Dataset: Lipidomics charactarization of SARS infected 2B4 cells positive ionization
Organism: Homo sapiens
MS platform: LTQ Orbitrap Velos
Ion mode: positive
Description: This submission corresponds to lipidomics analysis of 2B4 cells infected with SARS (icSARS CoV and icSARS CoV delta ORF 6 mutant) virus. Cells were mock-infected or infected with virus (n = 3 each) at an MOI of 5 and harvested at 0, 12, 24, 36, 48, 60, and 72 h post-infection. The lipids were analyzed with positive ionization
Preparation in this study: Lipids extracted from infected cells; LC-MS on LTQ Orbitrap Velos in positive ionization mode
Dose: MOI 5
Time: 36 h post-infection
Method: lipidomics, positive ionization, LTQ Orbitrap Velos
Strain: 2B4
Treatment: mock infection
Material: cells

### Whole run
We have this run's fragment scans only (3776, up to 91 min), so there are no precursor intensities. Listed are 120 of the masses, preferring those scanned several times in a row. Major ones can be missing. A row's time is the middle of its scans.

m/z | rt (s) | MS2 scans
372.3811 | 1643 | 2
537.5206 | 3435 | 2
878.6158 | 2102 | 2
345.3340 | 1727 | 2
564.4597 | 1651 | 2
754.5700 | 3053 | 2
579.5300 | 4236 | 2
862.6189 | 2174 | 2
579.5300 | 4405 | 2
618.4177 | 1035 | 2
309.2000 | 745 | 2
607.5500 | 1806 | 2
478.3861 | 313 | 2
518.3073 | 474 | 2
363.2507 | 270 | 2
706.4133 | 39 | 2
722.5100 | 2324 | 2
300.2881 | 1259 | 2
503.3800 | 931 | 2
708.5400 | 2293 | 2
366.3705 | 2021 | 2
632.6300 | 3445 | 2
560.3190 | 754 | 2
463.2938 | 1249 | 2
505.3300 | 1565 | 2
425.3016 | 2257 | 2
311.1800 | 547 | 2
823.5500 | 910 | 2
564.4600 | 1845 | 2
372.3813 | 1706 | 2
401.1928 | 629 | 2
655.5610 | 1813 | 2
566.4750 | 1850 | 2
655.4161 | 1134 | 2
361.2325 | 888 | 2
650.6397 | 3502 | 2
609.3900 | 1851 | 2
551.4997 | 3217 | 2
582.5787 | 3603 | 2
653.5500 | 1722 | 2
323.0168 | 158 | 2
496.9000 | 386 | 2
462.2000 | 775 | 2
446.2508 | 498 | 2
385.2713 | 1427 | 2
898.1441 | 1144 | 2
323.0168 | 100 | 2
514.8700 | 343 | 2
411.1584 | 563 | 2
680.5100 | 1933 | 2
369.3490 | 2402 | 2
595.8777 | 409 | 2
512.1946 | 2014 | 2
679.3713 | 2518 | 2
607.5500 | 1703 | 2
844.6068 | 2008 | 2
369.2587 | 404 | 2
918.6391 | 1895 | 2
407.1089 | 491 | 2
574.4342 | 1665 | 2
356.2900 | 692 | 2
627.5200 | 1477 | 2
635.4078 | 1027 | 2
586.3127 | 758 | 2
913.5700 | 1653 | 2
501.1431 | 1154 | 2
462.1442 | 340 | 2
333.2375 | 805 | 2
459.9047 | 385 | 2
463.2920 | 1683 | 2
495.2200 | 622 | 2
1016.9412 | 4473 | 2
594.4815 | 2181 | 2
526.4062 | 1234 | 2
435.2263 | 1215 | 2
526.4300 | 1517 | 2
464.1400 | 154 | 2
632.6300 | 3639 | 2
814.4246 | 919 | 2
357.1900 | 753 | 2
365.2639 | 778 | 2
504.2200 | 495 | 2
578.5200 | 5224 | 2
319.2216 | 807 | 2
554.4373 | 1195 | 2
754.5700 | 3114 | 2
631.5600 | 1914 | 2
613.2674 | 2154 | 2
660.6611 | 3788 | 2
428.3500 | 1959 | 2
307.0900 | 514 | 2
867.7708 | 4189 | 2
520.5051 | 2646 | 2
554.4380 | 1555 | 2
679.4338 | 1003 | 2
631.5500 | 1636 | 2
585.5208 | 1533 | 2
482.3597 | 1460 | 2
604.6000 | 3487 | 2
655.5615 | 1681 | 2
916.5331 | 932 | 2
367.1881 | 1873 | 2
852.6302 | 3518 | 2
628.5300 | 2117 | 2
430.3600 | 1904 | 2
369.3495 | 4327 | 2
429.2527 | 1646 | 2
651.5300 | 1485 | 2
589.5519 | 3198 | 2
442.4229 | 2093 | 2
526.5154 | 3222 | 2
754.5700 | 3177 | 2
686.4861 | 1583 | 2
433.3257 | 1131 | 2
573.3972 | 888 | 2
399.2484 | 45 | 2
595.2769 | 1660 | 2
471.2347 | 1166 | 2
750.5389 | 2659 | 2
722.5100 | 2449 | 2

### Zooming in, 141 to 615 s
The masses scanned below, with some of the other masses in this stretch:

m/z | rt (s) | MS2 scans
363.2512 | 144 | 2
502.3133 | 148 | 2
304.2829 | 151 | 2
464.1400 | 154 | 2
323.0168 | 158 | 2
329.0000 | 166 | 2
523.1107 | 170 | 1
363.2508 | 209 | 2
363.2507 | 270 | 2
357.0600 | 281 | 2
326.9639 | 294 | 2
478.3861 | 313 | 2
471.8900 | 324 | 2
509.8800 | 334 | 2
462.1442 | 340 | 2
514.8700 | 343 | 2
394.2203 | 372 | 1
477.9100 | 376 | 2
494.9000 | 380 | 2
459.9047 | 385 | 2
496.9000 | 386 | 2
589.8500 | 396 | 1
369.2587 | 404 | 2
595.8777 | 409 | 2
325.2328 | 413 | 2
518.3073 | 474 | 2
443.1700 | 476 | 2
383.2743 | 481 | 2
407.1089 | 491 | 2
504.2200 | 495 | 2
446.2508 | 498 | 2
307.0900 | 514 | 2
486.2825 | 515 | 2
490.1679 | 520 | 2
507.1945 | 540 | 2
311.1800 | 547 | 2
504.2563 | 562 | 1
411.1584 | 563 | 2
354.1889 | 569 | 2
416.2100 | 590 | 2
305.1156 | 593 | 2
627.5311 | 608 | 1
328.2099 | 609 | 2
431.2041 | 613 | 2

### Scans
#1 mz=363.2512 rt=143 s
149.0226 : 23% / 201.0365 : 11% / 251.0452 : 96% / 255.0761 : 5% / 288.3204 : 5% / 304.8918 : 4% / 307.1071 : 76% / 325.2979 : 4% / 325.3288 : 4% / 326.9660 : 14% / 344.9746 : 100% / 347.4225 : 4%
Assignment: Tentative composition C22H35O4+. Some main peaks are unassigned, so the spectrum may be mixed.

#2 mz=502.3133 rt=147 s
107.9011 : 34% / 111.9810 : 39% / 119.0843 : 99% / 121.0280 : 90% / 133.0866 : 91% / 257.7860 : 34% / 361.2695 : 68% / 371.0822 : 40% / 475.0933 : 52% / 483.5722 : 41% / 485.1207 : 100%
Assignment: Tentative composition C29H44NO6+. This scan alone may not settle the call.

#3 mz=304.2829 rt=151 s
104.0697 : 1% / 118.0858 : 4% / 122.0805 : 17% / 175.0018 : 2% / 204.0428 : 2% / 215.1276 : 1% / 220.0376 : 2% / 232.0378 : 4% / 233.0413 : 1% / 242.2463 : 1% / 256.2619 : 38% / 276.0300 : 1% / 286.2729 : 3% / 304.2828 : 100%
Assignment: Tentatively N,N-bis(2-hydroxyethyl)tridecan-1-amine oxide, CCCCCCCCCCCCC[N+]([O-])(CCO)CCO or a related isomer (C17H37NO3, [M+H]+).
Peak assignments: 118.0858: C5H12NO2+; 122.0805: C4H12NO3+; 256.2619: C16H34NO+ (loss of CH4O2); 286.2729: C17H36NO2+ (loss of H2O); 304.2828: C17H38NO3+ precursor

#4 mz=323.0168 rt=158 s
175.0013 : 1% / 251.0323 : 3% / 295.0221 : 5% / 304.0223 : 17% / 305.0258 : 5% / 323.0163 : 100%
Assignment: Tentative composition C9H13N2O7P2+. This scan alone may not settle the call.

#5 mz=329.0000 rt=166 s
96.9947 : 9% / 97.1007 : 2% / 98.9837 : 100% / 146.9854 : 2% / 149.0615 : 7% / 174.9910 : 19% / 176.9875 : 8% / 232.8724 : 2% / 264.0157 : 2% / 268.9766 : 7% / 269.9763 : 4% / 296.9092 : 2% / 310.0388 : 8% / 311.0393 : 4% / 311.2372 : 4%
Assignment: Tentatively sultiame, NS(=O)(=O)c1ccc(N2CCCCS2(=O)=O)cc1 or a related isomer (C10H14N2O4S2, [M+K]+).
Peak assignments: 96.9947: CH5O3S+; 98.9837: C2H4KO2+; 149.0615: C6H13O2S+; 176.9875: C6H6KN2S+
Structure candidates for C10H14N2O4S2 [M+K]+, most likely first: sultiame, NS(=O)(=O)c1ccc(N2CCCCS2(=O)=O)cc1 (0.43); something else (0.57)

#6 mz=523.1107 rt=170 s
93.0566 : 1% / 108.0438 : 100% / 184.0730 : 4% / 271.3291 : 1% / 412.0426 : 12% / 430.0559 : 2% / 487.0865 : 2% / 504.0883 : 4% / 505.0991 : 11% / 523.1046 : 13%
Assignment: Formula only (level 4): ion C19H17F2N8O8+; adduct uncertain.
Peak assignments: 108.0438: C6H6NO+; 505.0991: C19H15F2N8O7+ (loss of H2O); 523.1046: C19H17F2N8O8+ precursor

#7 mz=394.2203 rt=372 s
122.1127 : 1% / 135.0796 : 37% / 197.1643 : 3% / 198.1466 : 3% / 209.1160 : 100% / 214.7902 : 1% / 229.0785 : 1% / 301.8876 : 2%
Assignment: Bisphenol A bis(2,3-dihydroxypropyl) ether, CC(C)(c1ccc(OCC(O)CO)cc1)c1ccc(OCC(O)CO)cc1; C21H28O6, [M+NH4]+. No standard was run.
Peak assignments: 135.0796: C9H11O+; 209.1160: C12H17O3+ from *C(C)(C)c1ccc(OCC(O)CO)cc1
Structure candidates for C21H28O6 [M+NH4]+, most likely first: Bisphenol A bis(2,3-dihydroxypropyl) ether, CC(C)(c1ccc(OCC(O)CO)cc1)c1ccc(OCC(O)CO)cc1 (0.97); something else (0.03)

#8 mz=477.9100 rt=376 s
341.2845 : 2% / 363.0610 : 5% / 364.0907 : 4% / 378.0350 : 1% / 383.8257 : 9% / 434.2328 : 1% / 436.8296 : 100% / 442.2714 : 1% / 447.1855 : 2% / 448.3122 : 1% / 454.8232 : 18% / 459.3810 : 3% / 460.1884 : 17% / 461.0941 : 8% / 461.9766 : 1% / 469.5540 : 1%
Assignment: Likely inorganic or metal-containing ion. This scan alone may not settle the call.

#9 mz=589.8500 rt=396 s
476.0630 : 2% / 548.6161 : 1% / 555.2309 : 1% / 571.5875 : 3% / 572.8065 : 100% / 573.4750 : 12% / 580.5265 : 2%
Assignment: Likely inorganic or metal-containing ion.

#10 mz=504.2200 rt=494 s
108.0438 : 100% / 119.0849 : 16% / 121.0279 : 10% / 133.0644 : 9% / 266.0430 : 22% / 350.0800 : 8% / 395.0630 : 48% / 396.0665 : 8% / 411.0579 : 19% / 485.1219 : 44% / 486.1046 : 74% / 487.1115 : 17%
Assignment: Low-mass fragments fit 119.0849 C9H11+, 108.0438 C6H6NO+. No confident formula. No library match.

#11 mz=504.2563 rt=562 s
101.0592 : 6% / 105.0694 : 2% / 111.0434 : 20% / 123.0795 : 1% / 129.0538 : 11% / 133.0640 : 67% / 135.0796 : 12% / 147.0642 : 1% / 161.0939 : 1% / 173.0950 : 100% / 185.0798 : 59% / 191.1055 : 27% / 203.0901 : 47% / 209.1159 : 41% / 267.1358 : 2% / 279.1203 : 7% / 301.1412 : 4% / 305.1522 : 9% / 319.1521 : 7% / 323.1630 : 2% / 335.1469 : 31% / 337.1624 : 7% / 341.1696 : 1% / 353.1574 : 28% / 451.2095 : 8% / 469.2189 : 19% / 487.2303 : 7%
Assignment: Likely formula C27H34O8 ([M+NH4]+, ion C27H38NO8+).
Peak assignments: 101.0592: C5H9O2+; 111.0434: C6H7O2+; 129.0538: C6H9O3+; 133.0640: C9H9O+; 135.0796: C9H11O+; 173.0950: C12H13O+; 185.0798: C9H13O4+; 191.1055: C12H15O2+; 203.0901: C9H15O5+; 209.1159: C12H17O3+; 279.1203: C15H19O5+; 301.1412: C18H21O4+; 319.1521: C18H23O5+; 335.1469: C18H23O6+; 337.1624: C18H25O6+; 353.1574: C18H25O7+; 451.2095: C27H31O6+ (loss of 2 H2O + NH3); 469.2189: C27H33O7+ (loss of H2O + NH3); 487.2303: C27H35O8+ (loss of NH3)
Structure candidates for C27H34O8 [M+NH4]+, most likely first: CC(C)(c1ccc(OCC(O)COC(=O)CCCCC(=O)O)cc1)c1ccc(OCC2CO2)cc1 (in silico) (0.18); something else (0.82)

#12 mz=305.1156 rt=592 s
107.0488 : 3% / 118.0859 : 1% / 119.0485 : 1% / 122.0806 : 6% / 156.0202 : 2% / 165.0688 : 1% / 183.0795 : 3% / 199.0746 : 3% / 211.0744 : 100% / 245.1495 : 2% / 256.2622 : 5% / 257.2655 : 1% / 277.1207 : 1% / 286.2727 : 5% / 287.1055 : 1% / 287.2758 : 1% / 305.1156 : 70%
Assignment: Ion formula C20H17O3+; adduct and structure open.
Peak assignments: 211.0744: C14H11O2+ (loss of C6H6O); 305.1156: C20H17O3+ precursor

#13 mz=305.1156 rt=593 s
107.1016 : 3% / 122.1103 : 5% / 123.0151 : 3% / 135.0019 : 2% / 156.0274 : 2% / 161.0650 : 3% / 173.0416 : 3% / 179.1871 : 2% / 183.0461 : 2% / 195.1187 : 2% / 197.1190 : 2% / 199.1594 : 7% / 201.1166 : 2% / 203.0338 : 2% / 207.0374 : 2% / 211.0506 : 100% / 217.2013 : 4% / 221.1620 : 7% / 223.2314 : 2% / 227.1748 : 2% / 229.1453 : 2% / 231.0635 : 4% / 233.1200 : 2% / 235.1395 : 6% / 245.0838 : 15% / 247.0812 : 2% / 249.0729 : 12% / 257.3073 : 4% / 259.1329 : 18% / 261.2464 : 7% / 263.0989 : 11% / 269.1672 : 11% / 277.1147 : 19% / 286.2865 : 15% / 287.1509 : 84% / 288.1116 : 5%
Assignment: Ion formula C20H17O3+; adduct and structure open. This scan alone may not settle the call. Some main peaks are unassigned, so the spectrum may be mixed.

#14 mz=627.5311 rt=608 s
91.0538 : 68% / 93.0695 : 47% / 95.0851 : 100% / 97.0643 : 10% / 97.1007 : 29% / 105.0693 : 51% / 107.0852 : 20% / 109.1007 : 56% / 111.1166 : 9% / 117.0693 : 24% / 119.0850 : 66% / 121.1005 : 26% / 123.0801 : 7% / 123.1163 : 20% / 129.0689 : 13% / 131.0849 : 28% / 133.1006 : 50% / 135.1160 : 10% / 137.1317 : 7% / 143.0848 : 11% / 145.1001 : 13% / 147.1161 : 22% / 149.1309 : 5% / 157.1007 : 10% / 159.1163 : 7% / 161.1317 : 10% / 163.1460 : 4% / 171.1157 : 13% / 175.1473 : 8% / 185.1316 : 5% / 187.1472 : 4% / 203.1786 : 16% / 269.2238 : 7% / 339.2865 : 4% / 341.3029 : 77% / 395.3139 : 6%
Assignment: Likely formula C41H72O5 ([M+H-H2O]+, ion C41H71O4+). Class: Glycerolipids.
Peak assignments: 91.0538: C7H7+; 93.0695: C7H9+; 95.0851: C7H11+; 97.0643: C6H9O+; 97.1007: C7H13+; 105.0693: C8H9+; 107.0852: C8H11+; 109.1007: C8H13+; 111.1166: C8H15+; 117.0693: C9H9+; 119.0850: C9H11+; 121.1005: C9H13+; 123.0801: C8H11O+; 123.1163: C9H15+; 129.0689: C10H9+; 131.0849: C10H11+; 133.1006: C10H13+; 135.1160: C10H15+; 137.1317: C10H17+; 143.0848: C11H11+; 145.1001: C11H13+; 147.1161: C11H15+; 149.1309: C11H17+; 157.1007: C12H13+; 159.1163: C12H15+; 161.1317: C12H17+; 171.1157: C13H15+; 175.1473: C13H19+; 185.1316: C14H17+; 187.1472: C14H19+; 203.1786: C15H23+; 339.2865: C21H39O3+; 341.3029: C21H41O3+; 395.3139: C24H43O4+

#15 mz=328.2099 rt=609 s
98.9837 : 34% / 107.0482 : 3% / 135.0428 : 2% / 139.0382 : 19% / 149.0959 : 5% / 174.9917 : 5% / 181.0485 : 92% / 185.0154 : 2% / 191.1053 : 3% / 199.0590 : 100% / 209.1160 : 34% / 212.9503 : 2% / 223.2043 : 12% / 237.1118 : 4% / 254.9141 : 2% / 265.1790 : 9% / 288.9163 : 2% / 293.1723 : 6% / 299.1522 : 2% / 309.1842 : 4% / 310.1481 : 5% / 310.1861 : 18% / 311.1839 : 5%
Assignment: Likely formula C17H26O5 ([M+NH4]+, ion C17H30NO5+).
Peak assignments: 139.0382: C7H7O3+; 149.0959: C10H13O+; 199.0590: C9H11O5+; 209.1160: C12H17O3+; 223.2043: C15H27O+; 265.1790: C16H25O3+ (loss of CH5NO2); 293.1723: C17H25O4+ (loss of H2O + NH3); 311.1839: C17H27O5+ (loss of NH3)

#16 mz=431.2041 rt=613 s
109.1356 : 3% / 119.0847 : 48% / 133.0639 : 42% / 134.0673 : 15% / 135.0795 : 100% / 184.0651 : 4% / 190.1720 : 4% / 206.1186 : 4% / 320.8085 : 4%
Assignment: Tentative composition C24H31O7+. This scan alone may not settle the call.
Peak assignments: 119.0847: C9H11+; 133.0639: C9H9O+; 135.0795: C9H11O+

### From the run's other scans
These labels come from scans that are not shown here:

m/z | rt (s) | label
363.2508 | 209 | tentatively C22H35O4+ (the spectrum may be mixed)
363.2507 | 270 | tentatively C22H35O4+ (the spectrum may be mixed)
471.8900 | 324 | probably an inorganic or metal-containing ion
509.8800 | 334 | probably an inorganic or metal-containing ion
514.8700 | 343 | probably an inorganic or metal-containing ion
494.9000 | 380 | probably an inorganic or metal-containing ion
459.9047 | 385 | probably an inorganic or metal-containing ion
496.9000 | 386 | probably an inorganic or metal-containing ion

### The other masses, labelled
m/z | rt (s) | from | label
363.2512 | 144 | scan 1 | tentatively C22H35O4+ (the spectrum may be mixed)
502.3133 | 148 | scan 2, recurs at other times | tentatively C29H44NO6+ (perhaps background, or a peak's tail)
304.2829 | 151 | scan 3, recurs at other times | tentatively N,N-bis(2-hydroxyethyl)tridecan-1-amine oxide or an isomer, C17H37NO3 [M+H]+, usually a lab contaminant (perhaps background, or a peak's tail)
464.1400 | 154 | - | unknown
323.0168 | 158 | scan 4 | tentatively C9H13N2O7P2+
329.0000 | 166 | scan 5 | tentatively sultiame or an isomer, C10H14N2O4S2 [M+K]+
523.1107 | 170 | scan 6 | C19H17F2N8O8+
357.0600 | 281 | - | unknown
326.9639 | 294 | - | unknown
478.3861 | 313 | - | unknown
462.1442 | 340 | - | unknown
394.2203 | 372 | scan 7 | Bisphenol A bis(2,3-dihydroxypropyl) ether, C21H28O6 [M+NH4]+, usually a lab contaminant
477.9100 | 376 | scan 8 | probably an inorganic or metal-containing ion
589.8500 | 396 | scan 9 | probably an inorganic or metal-containing ion
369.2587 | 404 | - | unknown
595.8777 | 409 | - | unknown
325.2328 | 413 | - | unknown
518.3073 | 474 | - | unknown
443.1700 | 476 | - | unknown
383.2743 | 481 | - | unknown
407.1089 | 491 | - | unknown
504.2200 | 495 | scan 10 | unknown
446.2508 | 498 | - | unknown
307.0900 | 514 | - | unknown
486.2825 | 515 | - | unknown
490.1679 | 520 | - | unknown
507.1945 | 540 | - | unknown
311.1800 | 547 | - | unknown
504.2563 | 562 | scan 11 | probably C27H34O8 [M+NH4]+
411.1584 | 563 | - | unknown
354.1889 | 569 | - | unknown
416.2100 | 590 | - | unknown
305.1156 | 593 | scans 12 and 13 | C20H17O3+
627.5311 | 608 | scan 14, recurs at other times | probably C41H72O5 [M+H-H2O]+ (perhaps background, or a peak's tail)
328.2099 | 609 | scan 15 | probably C17H26O5 [M+NH4]+
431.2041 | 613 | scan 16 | tentatively C24H31O7+